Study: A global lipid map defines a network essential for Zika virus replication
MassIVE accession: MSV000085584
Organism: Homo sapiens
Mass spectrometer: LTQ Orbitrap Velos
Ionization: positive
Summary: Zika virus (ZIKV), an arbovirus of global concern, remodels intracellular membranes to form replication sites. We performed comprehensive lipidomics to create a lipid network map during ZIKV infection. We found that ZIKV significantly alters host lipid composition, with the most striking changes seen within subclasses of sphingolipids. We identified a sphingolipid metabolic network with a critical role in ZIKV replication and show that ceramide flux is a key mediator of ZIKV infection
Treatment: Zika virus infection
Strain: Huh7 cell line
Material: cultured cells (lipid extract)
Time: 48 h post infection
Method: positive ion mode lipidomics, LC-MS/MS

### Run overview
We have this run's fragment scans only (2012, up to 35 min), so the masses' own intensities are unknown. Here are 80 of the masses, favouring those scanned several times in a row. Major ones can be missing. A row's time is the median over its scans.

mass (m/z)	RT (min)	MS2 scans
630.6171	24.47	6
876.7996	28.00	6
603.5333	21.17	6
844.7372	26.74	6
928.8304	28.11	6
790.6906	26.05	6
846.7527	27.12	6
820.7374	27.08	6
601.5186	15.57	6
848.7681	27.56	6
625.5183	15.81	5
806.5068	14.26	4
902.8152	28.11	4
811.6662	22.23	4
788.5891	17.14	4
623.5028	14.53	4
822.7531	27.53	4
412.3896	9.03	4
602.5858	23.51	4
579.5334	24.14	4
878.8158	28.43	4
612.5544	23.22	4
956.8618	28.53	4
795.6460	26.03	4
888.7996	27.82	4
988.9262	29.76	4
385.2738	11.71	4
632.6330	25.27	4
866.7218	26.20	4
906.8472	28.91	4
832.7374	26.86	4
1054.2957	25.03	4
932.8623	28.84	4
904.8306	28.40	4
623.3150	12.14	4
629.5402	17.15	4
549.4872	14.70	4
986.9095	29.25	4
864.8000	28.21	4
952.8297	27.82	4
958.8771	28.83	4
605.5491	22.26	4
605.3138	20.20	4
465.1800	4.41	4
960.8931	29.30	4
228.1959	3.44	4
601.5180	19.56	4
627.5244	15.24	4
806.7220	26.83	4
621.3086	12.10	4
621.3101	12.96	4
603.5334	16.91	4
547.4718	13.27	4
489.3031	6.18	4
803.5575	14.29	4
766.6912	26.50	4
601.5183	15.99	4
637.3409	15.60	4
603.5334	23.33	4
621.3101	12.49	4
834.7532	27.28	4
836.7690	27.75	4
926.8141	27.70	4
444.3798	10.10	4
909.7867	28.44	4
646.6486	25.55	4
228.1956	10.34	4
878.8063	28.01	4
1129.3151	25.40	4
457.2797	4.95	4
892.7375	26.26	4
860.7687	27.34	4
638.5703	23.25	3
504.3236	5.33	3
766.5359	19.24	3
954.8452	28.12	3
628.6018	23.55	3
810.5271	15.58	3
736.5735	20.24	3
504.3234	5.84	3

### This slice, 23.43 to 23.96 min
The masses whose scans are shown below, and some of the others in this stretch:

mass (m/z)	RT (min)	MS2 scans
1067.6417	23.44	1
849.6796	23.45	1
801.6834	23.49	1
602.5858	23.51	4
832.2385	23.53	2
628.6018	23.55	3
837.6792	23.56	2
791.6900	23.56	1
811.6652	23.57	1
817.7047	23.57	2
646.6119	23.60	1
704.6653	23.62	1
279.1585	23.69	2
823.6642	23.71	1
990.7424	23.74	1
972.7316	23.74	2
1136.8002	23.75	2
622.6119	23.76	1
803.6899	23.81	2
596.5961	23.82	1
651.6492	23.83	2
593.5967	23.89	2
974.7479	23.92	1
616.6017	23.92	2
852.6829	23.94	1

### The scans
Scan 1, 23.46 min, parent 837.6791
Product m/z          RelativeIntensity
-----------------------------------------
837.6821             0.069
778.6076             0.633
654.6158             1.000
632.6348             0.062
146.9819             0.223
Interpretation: Likely the lipid SM 42:1;O2 (C47H95N2O6P, [M+Na]+).
Annotated peaks: 146.9819: C2H5NaO4P+; 632.6348: C42H82NO2+; 778.6076: C44H86NNaO6P+ loss of C3H9N; 837.6821: C47H95N2NaO6P+ (precursor)

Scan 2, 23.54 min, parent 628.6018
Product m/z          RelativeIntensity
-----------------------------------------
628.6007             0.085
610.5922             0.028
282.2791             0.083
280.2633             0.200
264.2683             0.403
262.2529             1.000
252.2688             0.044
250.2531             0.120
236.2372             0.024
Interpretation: Ion formula C42H78NO2+; adduct and structure open.
Annotated peaks: 250.2531: C17H32N+; 252.2688: C17H34N+; 262.2529: C18H32N+; 264.2683: C18H34N+; 280.2633: C18H34NO+; 282.2791: C18H36NO+; 628.6007: C42H78NO2+ (precursor)

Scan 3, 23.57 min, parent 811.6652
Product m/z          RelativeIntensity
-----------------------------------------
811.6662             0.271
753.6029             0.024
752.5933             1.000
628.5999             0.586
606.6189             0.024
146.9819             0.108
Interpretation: Likely the lipid SM 40:0;O2 (C45H93N2O6P, [M+Na]+).
Annotated peaks: 146.9819: C2H5NaO4P+; 752.5933: C42H84NNaO6P+ loss of C3H9N; 811.6662: C45H93N2NaO6P+ (precursor)

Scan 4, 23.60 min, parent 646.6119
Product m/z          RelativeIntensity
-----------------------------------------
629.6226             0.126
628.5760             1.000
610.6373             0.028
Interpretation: Ion formula probably C42H80NO3+. This ion alone may not settle the call.
Annotated peaks: 628.5760: C42H76O3+•

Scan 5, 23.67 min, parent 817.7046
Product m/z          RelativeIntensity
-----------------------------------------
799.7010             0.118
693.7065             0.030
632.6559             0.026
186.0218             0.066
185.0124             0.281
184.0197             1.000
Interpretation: Ion formula probably C47H96N2O6P+. What was isolated is the M+2 isotope of that ion.

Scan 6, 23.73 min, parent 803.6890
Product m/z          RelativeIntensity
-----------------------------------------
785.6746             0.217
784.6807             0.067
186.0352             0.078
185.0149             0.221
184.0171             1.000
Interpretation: Ion formula probably C46H94N2O6P+. What was isolated is the M+2 isotope of that ion.

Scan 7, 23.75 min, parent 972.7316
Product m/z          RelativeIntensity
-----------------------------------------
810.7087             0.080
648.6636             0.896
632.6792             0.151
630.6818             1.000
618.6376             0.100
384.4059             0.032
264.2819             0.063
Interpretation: Ion formula probably C54H102NO13+. A better scan would help confirm this.

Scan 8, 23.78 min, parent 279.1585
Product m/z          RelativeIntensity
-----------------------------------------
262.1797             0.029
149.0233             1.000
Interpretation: C16H23O4+; most likely C16H22O4 as [M+H]+. No structure assigned. Likely class: Benzene and substituted derivatives.
Candidates for C16H22O4 [M+H]+, with the chance of each: Dibutyl phthalate, CCCCOC(=O)c1ccccc1C(=O)OCCCC (0.27); Diisobutyl phthalate, CC(C)COC(=O)c1ccccc1C(=O)OCC(C)C (0.06); Octyl hydrogen phthalate, CCCCCCCCOC(=O)c1ccccc1C(=O)O (0.05); other (0.62)
Annotated peaks: 149.0233: C8H5O3+

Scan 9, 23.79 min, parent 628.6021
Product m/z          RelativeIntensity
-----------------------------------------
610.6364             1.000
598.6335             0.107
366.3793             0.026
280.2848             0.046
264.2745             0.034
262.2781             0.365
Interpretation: Ion formula C42H78NO2+; adduct and structure open. A better scan would help confirm this. Much of the strong signal is not assigned to this ion.

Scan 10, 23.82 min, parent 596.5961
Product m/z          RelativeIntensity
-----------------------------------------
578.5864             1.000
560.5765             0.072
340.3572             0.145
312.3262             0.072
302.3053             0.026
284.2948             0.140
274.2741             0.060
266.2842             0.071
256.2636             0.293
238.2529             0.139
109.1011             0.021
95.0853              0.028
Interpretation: Likely the lipid Cer 38:0;O2 (C38H77NO3, [M+H]+).
Annotated peaks: 238.2529: C16H32N+; 256.2636: C16H34NO+; 266.2842: C18H36N+; 274.2741: C16H36NO2+; 284.2948: C18H38NO+; 312.3262: C20H42NO+; 340.3572: C22H46NO+; 560.5765: C38H74NO+ loss of 2 H2O; 578.5864: C38H76NO2+ loss of H2O

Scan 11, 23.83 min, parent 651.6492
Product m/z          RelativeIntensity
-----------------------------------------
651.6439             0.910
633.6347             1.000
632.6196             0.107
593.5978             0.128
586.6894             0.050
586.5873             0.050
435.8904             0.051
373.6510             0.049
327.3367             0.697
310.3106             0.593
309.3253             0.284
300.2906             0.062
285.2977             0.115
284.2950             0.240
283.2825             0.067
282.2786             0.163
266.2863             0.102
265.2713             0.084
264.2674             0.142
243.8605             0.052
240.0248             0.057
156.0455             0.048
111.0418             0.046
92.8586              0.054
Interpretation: Reads as inorganic or metal-containing ion. A better scan would help confirm this.

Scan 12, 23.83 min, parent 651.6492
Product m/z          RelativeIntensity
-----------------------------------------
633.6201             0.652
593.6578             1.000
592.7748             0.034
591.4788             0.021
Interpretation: Reads as inorganic or metal-containing ion.

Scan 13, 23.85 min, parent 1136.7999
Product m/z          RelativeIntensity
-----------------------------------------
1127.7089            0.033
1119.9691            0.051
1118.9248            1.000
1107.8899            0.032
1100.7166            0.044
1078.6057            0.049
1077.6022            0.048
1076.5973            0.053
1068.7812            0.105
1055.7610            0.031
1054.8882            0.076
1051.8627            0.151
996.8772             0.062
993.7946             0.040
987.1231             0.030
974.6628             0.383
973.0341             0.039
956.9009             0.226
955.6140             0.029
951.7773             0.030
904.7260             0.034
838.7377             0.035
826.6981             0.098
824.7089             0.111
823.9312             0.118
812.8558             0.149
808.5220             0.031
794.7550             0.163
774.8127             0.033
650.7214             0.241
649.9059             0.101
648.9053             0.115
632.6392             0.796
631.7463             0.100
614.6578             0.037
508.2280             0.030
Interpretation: Ion formula probably C60H114NO18+.

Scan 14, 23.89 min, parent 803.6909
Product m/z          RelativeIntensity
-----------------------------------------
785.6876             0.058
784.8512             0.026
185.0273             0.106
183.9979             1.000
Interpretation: Ion formula probably C46H94N2O6P+. What was isolated is the M+2 isotope of that ion.

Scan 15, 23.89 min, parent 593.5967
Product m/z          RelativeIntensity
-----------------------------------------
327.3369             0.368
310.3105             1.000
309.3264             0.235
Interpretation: [M+H]+ of C38H76N2O2; probably CCCCCCCCCCCCCCCCCC(=O)NCCNC(=O)CCCCCCCCCCCCCCCCC or a near isomer. Likely class: Fatty Acyls.
Annotated peaks: 309.3264: C20H41N2+; 310.3105: C20H40NO+; 327.3369: C20H43N2O+

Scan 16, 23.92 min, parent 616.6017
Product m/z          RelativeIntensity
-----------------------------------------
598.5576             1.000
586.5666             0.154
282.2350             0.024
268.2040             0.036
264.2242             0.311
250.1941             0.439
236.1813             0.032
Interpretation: Ion formula C41H78NO2+; adduct and structure open. A better scan would help confirm this. Much of the strong signal is not assigned to this ion.

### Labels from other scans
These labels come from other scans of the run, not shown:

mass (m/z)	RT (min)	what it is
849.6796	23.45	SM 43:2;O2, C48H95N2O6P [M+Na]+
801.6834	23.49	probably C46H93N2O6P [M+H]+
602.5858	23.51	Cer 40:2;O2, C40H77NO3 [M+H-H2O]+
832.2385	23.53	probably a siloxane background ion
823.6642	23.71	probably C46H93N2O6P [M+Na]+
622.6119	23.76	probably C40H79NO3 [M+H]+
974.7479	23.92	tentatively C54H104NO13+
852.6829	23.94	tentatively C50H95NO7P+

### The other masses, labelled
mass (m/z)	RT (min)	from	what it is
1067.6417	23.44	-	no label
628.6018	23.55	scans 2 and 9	C42H78NO2+
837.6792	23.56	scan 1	likely SM 42:1;O2, C47H95N2O6P [M+Na]+
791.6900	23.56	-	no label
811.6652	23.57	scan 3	likely SM 40:0;O2, C45H93N2O6P [M+Na]+
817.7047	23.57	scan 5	perhaps an isotope peak of C47H96N2O6P+
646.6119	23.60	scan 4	tentatively C42H80NO3+
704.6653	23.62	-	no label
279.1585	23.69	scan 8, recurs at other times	probably C16H22O4 [M+H]+ (perhaps background, or a peak's tail)
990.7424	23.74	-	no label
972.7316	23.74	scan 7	tentatively C54H102NO13+
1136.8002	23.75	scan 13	tentatively C60H114NO18+
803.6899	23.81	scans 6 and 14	perhaps an isotope peak of C46H94N2O6P+
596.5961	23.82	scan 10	likely Cer 38:0;O2, C38H77NO3 [M+H]+
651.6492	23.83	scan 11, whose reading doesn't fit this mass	no label
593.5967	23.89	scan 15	likely CCCCCCCCCCCCCCCCCC(=O)NCCNC(=O)CCCCCCCCCCCCCCCCC or an isomer, C38H76N2O2 [M+H]+, usually a lab contaminant
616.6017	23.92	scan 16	probably C41H78NO2+ (the spectrum may be mixed)